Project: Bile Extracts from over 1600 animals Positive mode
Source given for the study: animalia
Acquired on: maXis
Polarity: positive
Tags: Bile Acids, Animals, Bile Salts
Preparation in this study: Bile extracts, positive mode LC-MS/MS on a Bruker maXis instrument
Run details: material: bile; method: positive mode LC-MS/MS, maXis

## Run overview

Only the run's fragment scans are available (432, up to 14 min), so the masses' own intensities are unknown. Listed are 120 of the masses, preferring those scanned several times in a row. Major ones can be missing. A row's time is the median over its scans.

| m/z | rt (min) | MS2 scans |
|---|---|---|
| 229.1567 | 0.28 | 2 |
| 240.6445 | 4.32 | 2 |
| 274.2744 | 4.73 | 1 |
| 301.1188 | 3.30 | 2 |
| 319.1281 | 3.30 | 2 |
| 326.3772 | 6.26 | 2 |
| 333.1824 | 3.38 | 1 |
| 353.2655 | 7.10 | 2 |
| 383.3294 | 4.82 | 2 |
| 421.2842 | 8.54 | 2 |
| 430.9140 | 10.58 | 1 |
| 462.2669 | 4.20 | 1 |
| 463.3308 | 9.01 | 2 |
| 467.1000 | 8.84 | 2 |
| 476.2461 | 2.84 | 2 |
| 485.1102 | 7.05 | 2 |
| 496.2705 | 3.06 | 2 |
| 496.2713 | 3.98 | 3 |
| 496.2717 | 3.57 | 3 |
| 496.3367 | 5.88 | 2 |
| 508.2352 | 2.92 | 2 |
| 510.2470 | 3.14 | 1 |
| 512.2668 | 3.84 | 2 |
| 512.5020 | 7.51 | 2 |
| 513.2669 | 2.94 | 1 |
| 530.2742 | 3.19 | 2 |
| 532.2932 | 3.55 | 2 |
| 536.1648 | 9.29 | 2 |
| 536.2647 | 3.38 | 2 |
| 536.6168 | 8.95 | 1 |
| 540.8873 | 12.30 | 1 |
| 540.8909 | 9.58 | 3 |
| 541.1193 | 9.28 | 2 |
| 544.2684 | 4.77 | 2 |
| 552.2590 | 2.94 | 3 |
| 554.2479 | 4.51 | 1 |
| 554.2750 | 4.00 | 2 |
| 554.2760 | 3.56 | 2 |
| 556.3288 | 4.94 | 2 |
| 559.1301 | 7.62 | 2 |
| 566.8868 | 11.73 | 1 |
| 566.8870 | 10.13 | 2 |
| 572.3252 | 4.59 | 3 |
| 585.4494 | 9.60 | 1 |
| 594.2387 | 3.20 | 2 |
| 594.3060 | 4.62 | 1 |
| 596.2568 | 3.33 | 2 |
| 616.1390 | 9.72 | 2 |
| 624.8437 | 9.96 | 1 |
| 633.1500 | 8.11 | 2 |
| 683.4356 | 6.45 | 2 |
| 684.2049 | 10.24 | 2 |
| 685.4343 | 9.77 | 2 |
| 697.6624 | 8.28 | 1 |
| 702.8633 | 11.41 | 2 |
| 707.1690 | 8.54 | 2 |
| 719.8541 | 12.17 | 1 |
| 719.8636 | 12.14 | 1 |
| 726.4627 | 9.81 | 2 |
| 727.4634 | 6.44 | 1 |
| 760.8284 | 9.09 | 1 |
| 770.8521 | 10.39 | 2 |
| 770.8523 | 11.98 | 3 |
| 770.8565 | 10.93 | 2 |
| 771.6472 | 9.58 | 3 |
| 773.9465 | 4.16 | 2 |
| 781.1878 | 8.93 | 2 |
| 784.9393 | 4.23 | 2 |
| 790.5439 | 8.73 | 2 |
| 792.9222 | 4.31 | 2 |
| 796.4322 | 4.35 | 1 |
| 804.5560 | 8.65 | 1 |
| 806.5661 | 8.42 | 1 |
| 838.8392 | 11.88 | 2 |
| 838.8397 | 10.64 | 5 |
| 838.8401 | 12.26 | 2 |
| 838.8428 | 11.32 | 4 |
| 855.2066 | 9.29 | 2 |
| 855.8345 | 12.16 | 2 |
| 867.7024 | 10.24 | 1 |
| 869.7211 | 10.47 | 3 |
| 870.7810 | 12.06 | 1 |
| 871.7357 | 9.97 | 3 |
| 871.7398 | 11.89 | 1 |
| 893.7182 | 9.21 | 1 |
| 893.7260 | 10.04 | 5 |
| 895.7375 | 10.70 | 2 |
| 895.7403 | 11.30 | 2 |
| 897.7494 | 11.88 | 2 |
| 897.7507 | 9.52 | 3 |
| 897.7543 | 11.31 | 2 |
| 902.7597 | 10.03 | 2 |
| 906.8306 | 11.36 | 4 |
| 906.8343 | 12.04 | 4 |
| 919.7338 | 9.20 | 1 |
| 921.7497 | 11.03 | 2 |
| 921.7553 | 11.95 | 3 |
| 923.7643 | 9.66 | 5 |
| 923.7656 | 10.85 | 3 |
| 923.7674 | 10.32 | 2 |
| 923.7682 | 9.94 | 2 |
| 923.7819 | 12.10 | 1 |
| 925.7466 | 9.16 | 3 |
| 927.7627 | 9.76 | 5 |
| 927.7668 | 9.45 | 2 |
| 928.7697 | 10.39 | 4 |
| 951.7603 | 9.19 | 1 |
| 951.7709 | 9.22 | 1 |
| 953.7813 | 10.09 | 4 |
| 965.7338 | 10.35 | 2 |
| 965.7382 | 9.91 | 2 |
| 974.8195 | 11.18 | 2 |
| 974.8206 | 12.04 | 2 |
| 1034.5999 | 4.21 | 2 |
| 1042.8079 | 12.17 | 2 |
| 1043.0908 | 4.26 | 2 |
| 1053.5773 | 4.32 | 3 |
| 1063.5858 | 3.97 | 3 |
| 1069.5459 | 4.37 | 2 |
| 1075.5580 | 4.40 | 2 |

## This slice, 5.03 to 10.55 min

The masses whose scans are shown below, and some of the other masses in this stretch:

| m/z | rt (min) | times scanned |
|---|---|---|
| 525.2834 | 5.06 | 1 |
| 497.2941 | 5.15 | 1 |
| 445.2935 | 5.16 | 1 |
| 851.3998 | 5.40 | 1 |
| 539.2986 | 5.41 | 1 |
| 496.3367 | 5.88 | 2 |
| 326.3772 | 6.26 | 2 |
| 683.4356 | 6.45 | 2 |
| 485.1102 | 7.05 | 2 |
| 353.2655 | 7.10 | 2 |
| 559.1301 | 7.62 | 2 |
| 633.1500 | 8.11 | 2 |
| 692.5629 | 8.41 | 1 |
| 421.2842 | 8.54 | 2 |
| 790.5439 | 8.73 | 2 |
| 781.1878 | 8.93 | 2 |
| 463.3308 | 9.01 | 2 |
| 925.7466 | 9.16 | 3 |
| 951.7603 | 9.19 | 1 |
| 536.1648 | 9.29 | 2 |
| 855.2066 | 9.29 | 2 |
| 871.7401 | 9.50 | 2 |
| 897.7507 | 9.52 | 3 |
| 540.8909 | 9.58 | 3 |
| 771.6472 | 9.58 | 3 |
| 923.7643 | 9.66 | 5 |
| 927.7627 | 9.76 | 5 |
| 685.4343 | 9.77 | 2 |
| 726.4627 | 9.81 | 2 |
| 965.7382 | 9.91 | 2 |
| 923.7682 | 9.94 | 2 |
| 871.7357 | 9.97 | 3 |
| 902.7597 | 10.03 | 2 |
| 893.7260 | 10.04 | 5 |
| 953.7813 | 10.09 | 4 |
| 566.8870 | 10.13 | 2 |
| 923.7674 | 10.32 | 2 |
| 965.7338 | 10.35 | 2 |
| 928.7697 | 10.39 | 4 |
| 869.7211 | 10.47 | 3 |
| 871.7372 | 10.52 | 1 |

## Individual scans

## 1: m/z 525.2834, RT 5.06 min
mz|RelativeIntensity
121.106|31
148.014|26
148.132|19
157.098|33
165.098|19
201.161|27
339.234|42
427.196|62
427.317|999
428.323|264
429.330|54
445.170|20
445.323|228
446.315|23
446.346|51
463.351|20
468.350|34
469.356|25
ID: C26H46NaO7S+; most likely C26H46O7S as [M+Na]+. No structure assigned. Likely class: Steroids and steroid derivatives.
Assigned peaks:
- 427.317 C26H44NaO3+ (H2O4S lost)
- 429.330 C26H46NaO3+ (O4S lost)

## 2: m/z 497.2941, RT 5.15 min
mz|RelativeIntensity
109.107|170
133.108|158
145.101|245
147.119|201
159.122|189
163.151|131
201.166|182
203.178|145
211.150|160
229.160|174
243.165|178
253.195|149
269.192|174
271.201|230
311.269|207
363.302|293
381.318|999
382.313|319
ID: Best ion formula, uncertain: C27H45O6S+. Likely class: Steroids and steroid derivatives.
Candidates for C27H48O8S [M+H-2H2O]+, with the chance of each:
- CC(CCCC(C)(O)COS(=O)(=O)O)C1CCC2C3C(O)CC4CC(O)CCC4(C)C3CC(O)C12C: 0.24
- not listed: 0.76
Assigned peaks:
- 145.101 C11H13+
- 147.119 C8H19S+
- 201.166 C12H25S+
- 203.178 C15H23+
- 211.150 C13H23S+
- 253.195 C19H25+
- 381.318 C24H45OS+ (C3O5 lost)

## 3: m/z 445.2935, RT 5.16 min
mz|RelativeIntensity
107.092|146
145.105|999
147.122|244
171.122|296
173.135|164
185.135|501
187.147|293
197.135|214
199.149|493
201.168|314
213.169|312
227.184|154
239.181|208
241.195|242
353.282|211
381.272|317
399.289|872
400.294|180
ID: Best ion formula, uncertain: C27H41O5+. Some main peaks are unassigned, so the spectrum may be mixed.

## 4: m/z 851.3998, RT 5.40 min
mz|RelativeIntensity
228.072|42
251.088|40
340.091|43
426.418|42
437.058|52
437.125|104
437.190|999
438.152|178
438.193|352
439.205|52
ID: Best ion formula, uncertain: C48H60NaO12+. This scan alone may not settle the call.

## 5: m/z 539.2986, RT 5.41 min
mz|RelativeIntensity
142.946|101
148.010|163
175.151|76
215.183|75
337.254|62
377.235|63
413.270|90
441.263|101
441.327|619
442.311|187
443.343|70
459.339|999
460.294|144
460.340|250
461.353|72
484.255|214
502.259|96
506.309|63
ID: Best ion formula, uncertain: C27H48NaO7S+.
Assigned peaks:
- 175.151 C10H23S+
- 215.183 C13H27S+
- 377.235 C19H37O5S+ (C8H11NaO2 lost)
- 459.339 C27H48NaO4+ (SO3 lost)

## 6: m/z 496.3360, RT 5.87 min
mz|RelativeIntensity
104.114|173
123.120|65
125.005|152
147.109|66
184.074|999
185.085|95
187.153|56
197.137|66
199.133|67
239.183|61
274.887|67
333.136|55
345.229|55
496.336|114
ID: Composition C24H51NO7P+; not identified further. Likely class: Glycerophospholipids. This scan alone may not settle the call.
Assigned peaks:
- 199.133 C11H19O3+
- 496.336 precursor

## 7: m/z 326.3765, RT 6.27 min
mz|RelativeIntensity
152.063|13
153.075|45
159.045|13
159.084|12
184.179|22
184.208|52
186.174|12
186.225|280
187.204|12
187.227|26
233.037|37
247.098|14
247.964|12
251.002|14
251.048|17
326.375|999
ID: Best ion formula, uncertain: C22H48N+.

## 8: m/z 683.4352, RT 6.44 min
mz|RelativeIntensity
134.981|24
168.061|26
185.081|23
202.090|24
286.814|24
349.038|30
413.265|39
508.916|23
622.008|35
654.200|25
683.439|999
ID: Best ion formula, uncertain: C35H64NaO11+. This ion alone may not settle the call.

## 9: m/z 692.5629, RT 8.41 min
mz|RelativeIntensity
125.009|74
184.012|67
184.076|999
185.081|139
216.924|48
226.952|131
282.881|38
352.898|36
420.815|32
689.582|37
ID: Lipid PC O-30:0 (C38H78NO7P, [M+H]+); chains and positions are not fixed.
Assigned peaks:
- 184.076 C12H10NO+

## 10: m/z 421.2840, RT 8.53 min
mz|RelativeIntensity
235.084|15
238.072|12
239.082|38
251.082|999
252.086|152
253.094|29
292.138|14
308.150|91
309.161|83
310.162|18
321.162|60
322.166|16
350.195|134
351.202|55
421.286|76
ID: C27H37N2O2+; most likely C27H36N2O2 as [M+H]+. No structure assigned. Likely class: Anthracenes.
Candidates for C27H36N2O2 [M+H]+, with the chance of each:
- 1-(2-ethylhexylamino)-4-(pentylamino)anthracene-9,10-dione, CCCCCNc1ccc(NCC(CC)CCCC)c2c1C(=O)c1ccccc1C2=O: 0.10
- CCCCCCCCNc1ccc(NCCCCC)c2c1C(=O)c1ccccc1C2=O (in silico): 0.09
- CCCCC(CC)CNc1ccc(NCCC(C)C)c2c1C(=O)c1ccccc1C2=O: 0.09
- not listed: 0.72
Assigned peaks:
- 251.082 C15H11N2O2+ (C12H26 lost)
- 309.161 C19H21N2O2+ (C8H16 lost)
- 321.162 C20H21N2O2+ (C7H16 lost)
- 421.286 precursor

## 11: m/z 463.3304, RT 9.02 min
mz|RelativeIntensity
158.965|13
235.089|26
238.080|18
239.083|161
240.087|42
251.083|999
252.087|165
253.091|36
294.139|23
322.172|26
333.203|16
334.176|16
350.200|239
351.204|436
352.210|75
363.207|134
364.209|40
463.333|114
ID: [M+H]+ of C30H42N2O2; a weak lead is 1,4-bis(octylamino)anthracene-9,10-dione, CCCCCCCCNc1ccc(NCCCCCCCC)c2c1C(=O)c1ccccc1C2=O or something close to it. Likely class: Anthracenes.
Candidates for C30H42N2O2 [M+H]+, with the chance of each:
- 1,4-bis(octylamino)anthracene-9,10-dione, CCCCCCCCNc1ccc(NCCCCCCCC)c2c1C(=O)c1ccccc1C2=O: 0.26
- 1,4-bis(2-ethylhexylamino)anthracene-9,10-dione, CCCCC(CC)CNc1ccc(NCC(CC)CCCC)c2c1C(=O)c1ccccc1C2=O: 0.26
- not listed: 0.48
Assigned peaks:
- 239.083 C14H11N2O2+
- 351.204 C22H27N2O2+ (C8H16 lost)
- 363.207 C23H27N2O2+ (C7H16 lost)
- 463.333 precursor

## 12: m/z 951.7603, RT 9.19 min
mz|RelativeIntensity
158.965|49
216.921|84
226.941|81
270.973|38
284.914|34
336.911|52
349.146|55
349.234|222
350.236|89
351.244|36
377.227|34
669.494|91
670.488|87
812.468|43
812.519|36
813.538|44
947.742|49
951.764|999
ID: Best ion formula, uncertain: C58H104NaO8+. This ion alone may not settle the call.

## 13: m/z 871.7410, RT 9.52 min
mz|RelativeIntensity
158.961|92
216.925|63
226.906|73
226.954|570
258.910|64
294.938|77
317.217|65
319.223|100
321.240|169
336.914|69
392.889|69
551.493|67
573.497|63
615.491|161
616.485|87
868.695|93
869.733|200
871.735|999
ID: Best ion formula, uncertain: C53H100NaO7+. This scan alone may not settle the call.

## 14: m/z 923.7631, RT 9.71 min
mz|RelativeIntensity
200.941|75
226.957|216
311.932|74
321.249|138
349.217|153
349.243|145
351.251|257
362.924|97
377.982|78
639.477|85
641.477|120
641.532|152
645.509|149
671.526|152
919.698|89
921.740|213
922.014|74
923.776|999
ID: Reads as siloxane background ion. This scan alone may not settle the call.

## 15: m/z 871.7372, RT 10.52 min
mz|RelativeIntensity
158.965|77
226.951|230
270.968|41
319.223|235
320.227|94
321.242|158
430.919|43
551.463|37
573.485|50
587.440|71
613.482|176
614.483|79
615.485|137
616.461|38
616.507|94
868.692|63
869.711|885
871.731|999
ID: Best ion formula, uncertain: C53H100NaO7+.

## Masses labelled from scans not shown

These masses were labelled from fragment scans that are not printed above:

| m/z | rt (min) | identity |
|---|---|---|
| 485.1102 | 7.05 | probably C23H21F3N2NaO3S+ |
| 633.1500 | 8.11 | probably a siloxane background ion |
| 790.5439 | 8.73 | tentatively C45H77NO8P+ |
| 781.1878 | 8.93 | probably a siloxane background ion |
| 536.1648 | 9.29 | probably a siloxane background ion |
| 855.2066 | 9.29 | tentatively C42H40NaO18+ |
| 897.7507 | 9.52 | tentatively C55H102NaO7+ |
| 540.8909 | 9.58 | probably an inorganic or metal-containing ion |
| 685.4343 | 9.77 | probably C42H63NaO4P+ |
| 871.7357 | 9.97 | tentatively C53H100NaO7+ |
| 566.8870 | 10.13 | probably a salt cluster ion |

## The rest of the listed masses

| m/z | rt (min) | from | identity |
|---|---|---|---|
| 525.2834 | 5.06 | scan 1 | probably C26H46O7S [M+Na]+ |
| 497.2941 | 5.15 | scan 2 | tentatively C27H45O6S+ |
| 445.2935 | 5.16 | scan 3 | tentatively C27H41O5+ (the spectrum may be mixed) |
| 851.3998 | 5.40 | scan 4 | tentatively C48H60NaO12+ |
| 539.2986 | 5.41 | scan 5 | tentatively C27H48NaO7S+ |
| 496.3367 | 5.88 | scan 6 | probably C24H51NO7P+ |
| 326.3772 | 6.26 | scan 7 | tentatively C22H48N+ |
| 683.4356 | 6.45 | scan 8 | tentatively C35H64NaO11+ |
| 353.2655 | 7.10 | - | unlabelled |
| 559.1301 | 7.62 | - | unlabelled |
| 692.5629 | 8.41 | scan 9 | PC O-30:0, C38H78NO7P [M+H]+ |
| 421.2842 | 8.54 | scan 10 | probably C27H36N2O2 [M+H]+ |
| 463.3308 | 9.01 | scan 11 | tentatively 1,4-bis(octylamino)anthracene-9,10-dione or an isomer, C30H42N2O2 [M+H]+, usually a lab contaminant |
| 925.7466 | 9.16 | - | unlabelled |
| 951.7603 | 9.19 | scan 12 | tentatively C58H104NaO8+ |
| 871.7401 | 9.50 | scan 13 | tentatively C53H100NaO7+ |
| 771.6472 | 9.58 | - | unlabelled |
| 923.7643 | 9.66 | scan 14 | probably a siloxane background ion |
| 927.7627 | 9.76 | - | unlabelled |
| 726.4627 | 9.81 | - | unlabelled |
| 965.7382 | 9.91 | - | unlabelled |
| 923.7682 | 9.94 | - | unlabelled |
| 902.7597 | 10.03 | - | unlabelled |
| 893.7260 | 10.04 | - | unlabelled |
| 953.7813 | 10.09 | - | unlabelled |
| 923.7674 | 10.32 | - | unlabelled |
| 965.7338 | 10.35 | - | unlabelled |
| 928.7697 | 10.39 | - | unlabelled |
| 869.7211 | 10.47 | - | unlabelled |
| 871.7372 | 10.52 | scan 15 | tentatively C53H100NaO7+ |